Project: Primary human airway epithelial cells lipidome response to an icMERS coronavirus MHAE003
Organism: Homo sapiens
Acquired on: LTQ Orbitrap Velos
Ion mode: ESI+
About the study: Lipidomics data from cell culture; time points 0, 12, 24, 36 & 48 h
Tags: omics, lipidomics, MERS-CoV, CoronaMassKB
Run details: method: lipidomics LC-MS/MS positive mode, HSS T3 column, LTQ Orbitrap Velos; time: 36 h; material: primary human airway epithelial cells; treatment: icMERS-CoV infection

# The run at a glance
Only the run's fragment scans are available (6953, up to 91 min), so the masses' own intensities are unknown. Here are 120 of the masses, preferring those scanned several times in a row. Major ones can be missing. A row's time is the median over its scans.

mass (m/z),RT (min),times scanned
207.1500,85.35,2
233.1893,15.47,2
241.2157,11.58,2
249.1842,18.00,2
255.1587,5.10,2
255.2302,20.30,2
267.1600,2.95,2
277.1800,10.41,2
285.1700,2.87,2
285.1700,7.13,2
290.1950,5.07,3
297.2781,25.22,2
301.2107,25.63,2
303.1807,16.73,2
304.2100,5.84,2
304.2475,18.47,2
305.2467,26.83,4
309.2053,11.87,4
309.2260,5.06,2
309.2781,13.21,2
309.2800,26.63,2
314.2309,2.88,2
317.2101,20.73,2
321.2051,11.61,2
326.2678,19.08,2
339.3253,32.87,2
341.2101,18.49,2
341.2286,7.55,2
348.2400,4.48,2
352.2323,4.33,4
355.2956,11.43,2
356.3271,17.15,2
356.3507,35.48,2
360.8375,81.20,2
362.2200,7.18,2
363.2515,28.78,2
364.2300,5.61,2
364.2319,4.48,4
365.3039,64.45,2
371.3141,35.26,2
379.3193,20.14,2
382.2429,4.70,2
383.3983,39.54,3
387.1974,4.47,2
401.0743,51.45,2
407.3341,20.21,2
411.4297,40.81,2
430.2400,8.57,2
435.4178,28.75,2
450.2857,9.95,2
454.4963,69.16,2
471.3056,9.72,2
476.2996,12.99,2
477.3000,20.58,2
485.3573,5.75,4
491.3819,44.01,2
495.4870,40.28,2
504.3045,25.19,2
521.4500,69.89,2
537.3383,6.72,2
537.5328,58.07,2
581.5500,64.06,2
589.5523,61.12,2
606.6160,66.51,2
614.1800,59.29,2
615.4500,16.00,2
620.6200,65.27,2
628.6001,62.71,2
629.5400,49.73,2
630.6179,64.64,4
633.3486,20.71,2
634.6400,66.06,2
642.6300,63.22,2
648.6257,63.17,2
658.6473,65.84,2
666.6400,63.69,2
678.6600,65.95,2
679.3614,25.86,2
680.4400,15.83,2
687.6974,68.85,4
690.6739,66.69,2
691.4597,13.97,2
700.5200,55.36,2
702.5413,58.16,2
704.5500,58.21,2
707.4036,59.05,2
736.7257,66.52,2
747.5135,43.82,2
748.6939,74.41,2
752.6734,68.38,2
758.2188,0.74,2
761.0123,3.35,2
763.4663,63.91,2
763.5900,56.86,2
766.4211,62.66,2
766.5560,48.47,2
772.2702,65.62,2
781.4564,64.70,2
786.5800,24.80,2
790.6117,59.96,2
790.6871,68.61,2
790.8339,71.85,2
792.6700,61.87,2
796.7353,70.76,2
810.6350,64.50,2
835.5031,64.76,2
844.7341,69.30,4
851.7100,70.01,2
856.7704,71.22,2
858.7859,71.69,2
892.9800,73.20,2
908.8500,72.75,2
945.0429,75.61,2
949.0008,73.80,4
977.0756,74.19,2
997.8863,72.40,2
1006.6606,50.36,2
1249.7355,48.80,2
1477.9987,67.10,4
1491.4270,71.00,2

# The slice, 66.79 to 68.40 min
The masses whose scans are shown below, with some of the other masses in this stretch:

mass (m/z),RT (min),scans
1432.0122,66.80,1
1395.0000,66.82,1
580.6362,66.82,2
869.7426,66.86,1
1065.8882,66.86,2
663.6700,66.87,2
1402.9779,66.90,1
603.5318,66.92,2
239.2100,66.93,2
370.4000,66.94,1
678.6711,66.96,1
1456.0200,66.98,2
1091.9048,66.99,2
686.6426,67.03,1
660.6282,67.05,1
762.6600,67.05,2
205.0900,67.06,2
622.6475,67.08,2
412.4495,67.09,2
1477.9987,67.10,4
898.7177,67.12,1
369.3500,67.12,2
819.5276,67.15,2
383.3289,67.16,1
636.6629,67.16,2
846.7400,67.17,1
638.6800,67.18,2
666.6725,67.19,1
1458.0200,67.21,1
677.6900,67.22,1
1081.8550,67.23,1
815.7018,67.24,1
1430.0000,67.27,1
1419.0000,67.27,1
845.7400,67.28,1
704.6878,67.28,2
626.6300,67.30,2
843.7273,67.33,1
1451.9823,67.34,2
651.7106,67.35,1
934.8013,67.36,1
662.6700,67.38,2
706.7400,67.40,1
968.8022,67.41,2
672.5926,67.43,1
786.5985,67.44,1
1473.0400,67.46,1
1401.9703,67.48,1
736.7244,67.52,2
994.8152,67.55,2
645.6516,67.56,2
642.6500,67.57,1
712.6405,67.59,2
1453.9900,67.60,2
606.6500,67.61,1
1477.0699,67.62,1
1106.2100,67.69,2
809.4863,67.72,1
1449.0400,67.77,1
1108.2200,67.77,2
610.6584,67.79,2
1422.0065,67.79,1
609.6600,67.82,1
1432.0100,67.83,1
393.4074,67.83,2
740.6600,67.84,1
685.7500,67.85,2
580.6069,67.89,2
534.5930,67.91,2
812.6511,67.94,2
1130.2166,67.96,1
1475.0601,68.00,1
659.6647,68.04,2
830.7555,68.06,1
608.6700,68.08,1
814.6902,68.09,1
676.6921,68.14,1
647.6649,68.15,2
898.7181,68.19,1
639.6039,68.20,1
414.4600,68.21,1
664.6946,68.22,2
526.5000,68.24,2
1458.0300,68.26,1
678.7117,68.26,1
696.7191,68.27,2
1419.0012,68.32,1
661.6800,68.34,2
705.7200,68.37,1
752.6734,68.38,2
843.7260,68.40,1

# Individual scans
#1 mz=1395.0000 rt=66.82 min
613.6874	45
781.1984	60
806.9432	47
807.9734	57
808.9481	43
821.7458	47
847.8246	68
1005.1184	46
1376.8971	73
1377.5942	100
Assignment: Ion formula probably C75H146NO17P2+. Much of the strong signal is not assigned to this ion.

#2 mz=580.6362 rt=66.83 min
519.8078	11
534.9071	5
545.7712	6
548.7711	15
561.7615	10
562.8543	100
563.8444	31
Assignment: The ion is C39H82NO+. This scan alone may not settle the call.

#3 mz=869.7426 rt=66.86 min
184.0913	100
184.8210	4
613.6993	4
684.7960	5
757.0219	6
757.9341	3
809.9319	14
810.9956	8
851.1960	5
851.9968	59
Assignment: Ion formula probably C51H102N2O6P+. This scan alone may not settle the call. Much of the strong signal is not assigned to this ion.

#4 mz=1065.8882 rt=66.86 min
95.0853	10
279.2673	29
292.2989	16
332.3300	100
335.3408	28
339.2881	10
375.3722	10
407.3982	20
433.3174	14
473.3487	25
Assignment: Small ions: 95.0853 C7H11+.

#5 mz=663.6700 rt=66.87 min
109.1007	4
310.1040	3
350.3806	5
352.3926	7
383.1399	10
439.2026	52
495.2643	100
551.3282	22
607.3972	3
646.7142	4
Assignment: Likely inorganic or metal-containing ion. This scan alone may not settle the call.

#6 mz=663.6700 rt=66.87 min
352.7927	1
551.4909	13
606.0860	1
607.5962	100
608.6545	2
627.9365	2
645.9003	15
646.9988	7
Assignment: Likely inorganic or metal-containing ion.

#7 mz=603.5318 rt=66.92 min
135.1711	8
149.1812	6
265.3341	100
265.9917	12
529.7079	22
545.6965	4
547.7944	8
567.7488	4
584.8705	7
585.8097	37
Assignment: The ion is C39H71O4+. This scan alone may not settle the call.

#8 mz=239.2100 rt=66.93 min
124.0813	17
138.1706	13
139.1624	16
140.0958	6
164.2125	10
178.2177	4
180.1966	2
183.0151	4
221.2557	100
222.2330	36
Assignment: The ion is C14H27N2O+. This scan alone may not settle the call. Much of the strong signal is not assigned to this ion.

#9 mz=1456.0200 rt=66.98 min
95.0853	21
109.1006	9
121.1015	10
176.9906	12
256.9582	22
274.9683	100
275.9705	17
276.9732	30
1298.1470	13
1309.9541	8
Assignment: Ion formula probably C81H149O17P2+. Another ion of the same compound would help confirm this.

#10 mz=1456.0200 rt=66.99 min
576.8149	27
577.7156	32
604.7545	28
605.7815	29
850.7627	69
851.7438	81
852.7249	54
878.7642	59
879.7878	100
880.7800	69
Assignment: Ion formula probably C81H149O17P2+. Another ion of the same compound would help confirm this. Much of the strong signal is not assigned to this ion.

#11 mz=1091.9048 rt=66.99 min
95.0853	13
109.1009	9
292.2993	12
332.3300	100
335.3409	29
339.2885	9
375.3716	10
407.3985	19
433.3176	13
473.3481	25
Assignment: Small ions: 109.1009 C8H13+, 95.0853 C7H11+.

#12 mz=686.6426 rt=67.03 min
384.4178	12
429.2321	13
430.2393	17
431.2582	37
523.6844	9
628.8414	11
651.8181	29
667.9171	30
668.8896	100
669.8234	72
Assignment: Likely inorganic or metal-containing ion.

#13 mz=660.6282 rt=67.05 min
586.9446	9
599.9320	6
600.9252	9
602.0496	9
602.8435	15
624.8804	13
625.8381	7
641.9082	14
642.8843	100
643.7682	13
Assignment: Likely inorganic or metal-containing ion.

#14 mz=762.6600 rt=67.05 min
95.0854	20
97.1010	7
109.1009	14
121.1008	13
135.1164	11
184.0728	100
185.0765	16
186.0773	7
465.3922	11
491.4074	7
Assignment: Small ions: 135.1164 C10H15+, 121.1008 C9H13+, 109.1009 C8H13+, 97.1010 C7H13+, 95.0854 C7H11+.

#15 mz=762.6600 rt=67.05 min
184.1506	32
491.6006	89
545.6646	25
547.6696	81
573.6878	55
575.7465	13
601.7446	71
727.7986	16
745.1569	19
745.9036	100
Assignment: The ion is C47H88NO6+. This scan alone may not settle the call. Much of the strong signal is not assigned to this ion.

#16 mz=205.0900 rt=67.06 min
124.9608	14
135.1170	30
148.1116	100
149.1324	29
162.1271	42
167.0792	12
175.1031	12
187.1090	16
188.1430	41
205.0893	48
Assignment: No confident match or formula.

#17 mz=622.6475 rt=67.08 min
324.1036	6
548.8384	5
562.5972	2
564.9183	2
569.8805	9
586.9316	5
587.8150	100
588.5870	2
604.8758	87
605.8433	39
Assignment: Ion formula probably C41H84NO2+. This scan alone may not settle the call. Much of the strong signal is not assigned to this ion.

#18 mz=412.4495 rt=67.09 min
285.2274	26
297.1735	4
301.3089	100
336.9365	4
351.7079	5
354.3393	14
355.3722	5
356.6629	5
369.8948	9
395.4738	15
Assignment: The ion is C27H58NO+. This scan alone may not settle the call. Much of the strong signal is not assigned to this ion.

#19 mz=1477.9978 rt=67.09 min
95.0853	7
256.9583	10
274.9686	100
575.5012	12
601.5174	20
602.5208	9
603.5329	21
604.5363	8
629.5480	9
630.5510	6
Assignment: A weak lead: CL 72:5, C81H148O17P2, [M+Na]+. This scan alone may not settle the call.
Peak assignments: 274.9686 C3H10NaO9P2+; 256.9583 C3H8NaO8P2+; 95.0853 C7H11+

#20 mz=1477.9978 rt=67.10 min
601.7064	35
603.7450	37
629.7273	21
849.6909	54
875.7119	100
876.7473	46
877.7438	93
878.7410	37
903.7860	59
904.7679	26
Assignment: Ion formula probably C81H148NaO17P2+. This scan alone may not settle the call. Much of the strong signal is not assigned to this ion.

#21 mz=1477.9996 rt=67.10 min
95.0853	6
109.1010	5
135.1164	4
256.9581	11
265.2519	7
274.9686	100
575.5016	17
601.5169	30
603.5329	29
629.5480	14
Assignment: A weak lead: CL 72:5, C81H148O17P2, [M+Na]+.
Peak assignments: 274.9686 C3H10NaO9P2+; 265.2519 C18H33O+; 256.9581 C3H8NaO8P2+; 109.1010 C8H13+; 95.0853 C7H11+

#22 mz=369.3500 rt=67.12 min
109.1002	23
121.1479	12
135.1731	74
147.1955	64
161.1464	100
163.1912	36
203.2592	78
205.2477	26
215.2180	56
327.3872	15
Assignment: The ion is C27H45+. This scan alone may not settle the call. Much of the strong signal is not assigned to this ion.

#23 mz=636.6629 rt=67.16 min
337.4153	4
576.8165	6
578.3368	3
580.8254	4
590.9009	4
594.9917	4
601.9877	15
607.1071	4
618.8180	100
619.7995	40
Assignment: The ion is C42H86NO2+. This scan alone may not settle the call.

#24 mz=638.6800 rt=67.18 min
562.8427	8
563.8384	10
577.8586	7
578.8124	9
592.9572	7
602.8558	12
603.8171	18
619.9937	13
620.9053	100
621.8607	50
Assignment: Likely inorganic or metal-containing ion.

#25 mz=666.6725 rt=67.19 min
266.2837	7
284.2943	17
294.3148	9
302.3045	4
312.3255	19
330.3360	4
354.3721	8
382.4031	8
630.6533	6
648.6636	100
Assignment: A weak lead: Cer 43:0;O2, C43H87NO3, [M+H]+.
Peak assignments: 648.6636 C43H86NO2+ loss of H2O; 630.6533 C43H84NO+ loss of 2 H2O; 382.4031 C25H52NO+; 354.3721 C23H48NO+; 312.3255 C20H42NO+; 294.3148 C20H40N+; 284.2943 C18H38NO+; 266.2837 C18H36N+

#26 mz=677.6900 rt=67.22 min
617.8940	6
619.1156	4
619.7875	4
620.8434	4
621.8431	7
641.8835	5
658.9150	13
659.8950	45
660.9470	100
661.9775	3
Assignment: Likely inorganic or metal-containing ion.

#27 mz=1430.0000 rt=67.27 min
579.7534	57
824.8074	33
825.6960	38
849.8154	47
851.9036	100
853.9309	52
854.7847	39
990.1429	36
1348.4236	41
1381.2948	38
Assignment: Ion formula probably C79H147O17P2+. Another ion of the same compound would help confirm this. Much of the strong signal is not assigned to this ion.

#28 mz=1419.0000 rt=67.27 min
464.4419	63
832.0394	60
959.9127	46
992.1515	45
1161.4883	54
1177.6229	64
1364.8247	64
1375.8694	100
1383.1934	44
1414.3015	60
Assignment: Ion formula probably C77H146NO17P2+. Much of the strong signal is not assigned to this ion.

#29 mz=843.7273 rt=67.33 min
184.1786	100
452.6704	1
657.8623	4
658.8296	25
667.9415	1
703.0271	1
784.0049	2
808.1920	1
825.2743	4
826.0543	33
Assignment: The ion is C49H100N2O6P+. This scan alone may not settle the call. Much of the strong signal is not assigned to this ion.

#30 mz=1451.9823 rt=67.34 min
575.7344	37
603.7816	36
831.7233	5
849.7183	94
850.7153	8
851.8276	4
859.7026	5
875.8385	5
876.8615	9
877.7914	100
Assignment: Ion formula probably C79H146NaO17P2+. This scan alone may not settle the call. Much of the strong signal is not assigned to this ion.

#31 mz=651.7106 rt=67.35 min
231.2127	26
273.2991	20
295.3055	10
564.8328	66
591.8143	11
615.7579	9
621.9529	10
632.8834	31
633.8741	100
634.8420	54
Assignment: Likely inorganic or metal-containing ion.

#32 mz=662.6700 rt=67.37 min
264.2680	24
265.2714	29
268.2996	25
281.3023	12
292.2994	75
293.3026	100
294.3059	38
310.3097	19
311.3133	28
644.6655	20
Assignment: Ion formula probably C44H86NO2+. What was isolated is the M+2 isotope of that ion.

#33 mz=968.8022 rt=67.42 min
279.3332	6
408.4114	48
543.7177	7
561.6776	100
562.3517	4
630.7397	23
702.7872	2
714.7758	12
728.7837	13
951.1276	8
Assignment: Ion formula probably C57H111NO8P+. This scan alone may not settle the call.

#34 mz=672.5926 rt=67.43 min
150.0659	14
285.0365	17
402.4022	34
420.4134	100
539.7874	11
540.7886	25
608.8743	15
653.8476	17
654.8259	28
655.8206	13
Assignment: Likely inorganic or metal-containing ion.

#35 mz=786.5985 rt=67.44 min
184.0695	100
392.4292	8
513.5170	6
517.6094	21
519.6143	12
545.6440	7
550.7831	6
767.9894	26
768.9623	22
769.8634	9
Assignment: Ion formula probably C44H85NO8P+.

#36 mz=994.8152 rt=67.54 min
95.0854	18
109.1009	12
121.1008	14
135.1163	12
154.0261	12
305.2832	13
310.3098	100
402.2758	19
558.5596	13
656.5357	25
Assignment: C59H113NO8P+; most likely C59H112NO8P as [M+H]+. No structure assigned.
Peak assignments: 656.5357 C38H75NO5P+; 558.5596 C38H72NO+; 402.2758 C21H41NO4P+; 310.3098 C20H40NO+; 305.2832 C21H37O+; 154.0261 C3H9NO4P+; 135.1163 C10H15+; 121.1008 C9H13+; 109.1009 C8H13+; 95.0854 C7H11+

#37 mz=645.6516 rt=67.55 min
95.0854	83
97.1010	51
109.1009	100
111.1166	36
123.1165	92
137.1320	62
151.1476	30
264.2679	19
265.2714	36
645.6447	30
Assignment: Ion formula probably C44H85O2+.
Peak assignments: 151.1476 C11H19+; 137.1320 C10H17+; 123.1165 C9H15+; 111.1166 C8H15+; 109.1009 C8H13+; 97.1010 C7H13+; 95.0854 C7H11+

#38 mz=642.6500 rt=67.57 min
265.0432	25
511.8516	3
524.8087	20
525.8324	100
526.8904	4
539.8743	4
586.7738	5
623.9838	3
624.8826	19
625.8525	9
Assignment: Likely inorganic or metal-containing ion.

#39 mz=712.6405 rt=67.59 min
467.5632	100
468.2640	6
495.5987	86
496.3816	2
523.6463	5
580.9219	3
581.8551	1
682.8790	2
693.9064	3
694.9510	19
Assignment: The ion is C43H86NO6+. This scan alone may not settle the call.

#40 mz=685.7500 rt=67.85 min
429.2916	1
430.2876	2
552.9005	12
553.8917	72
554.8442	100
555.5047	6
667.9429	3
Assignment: Likely inorganic or metal-containing ion.

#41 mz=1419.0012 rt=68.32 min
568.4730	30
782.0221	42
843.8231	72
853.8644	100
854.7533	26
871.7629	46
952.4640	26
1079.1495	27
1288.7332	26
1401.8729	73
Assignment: Ion formula probably C77H146NO17P2+. Much of the strong signal is not assigned to this ion.

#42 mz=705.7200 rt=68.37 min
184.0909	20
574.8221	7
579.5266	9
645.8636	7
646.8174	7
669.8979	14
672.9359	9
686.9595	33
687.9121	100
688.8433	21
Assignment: Ion formula probably C46H93N2O2+. Another ion of the same compound would help confirm this. Much of the strong signal is not assigned to this ion.

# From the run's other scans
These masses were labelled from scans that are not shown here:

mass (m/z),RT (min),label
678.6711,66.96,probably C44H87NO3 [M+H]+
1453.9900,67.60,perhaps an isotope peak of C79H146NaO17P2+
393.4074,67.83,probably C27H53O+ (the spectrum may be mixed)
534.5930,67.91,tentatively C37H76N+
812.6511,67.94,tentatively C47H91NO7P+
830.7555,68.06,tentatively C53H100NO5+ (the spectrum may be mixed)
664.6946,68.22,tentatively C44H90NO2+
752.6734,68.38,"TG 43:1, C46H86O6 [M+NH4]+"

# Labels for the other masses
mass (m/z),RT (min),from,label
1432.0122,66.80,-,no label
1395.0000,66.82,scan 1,tentatively C75H146NO17P2+ (the spectrum may be mixed)
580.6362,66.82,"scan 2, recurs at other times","probably C39H82NO+ (perhaps background, or a peak's tail)"
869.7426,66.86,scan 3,tentatively C51H102N2O6P+ (the spectrum may be mixed)
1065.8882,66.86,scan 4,no label
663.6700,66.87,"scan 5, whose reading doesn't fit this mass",no label
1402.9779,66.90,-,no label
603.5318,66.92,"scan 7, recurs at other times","probably C39H71O4+ (perhaps background, or a peak's tail)"
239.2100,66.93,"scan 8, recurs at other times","probably C14H27N2O+ (the spectrum may be mixed) (perhaps background, or a peak's tail)"
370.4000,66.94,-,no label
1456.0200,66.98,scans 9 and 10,tentatively C81H149O17P2+
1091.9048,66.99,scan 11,no label
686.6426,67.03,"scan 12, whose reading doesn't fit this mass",no label
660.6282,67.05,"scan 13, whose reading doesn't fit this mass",no label
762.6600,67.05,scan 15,probably C47H88NO6+ (the spectrum may be mixed)
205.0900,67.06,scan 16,no label
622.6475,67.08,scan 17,tentatively C41H84NO2+ (the spectrum may be mixed)
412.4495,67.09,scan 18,probably C27H58NO+ (the spectrum may be mixed)
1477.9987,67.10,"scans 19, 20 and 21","tentatively CL 72:5, C81H148O17P2 [M+Na]+"
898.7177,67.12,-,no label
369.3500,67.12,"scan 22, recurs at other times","probably C27H45+ (the spectrum may be mixed) (perhaps background, or a peak's tail)"
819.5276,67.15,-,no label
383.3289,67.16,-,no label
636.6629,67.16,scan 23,probably C42H86NO2+
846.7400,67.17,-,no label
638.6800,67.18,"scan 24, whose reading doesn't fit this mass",no label
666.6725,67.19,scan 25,"tentatively Cer 43:0;O2, C43H87NO3 [M+H]+"
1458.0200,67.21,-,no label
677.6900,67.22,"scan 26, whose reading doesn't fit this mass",no label
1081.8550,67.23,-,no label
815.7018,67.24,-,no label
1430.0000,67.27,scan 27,tentatively C79H147O17P2+ (the spectrum may be mixed)
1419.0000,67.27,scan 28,tentatively C77H146NO17P2+ (the spectrum may be mixed)
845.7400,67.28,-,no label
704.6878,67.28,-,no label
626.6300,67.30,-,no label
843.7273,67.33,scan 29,probably C49H100N2O6P+ (the spectrum may be mixed)
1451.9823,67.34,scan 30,tentatively C79H146NaO17P2+ (the spectrum may be mixed)
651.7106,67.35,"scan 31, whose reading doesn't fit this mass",no label
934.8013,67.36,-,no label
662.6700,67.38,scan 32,perhaps an isotope peak of C44H86NO2+
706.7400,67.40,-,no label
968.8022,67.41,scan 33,tentatively C57H111NO8P+
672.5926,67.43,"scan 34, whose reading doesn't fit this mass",no label
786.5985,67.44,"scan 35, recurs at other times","tentatively C44H85NO8P+ (perhaps background, or a peak's tail)"
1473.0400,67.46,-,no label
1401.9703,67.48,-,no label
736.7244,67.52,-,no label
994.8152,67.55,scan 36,probably C59H112NO8P [M+H]+
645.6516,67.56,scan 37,tentatively C44H85O2+
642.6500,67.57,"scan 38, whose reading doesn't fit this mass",no label
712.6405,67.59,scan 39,probably C43H86NO6+
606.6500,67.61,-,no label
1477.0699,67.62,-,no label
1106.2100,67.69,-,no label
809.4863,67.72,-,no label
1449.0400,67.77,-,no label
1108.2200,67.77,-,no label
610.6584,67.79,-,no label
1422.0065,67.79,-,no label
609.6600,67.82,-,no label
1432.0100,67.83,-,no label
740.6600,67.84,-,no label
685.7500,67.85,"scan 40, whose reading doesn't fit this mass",no label
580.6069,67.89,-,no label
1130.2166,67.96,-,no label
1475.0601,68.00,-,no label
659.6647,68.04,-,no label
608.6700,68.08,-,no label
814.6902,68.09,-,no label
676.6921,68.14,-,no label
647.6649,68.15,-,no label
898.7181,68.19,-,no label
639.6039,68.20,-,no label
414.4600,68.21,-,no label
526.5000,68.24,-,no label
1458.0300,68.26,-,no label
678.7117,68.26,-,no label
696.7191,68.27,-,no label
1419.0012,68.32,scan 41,tentatively C77H146NO17P2+ (the spectrum may be mixed)
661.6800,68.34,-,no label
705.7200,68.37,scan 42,tentatively C46H93N2O2+ (the spectrum may be mixed)
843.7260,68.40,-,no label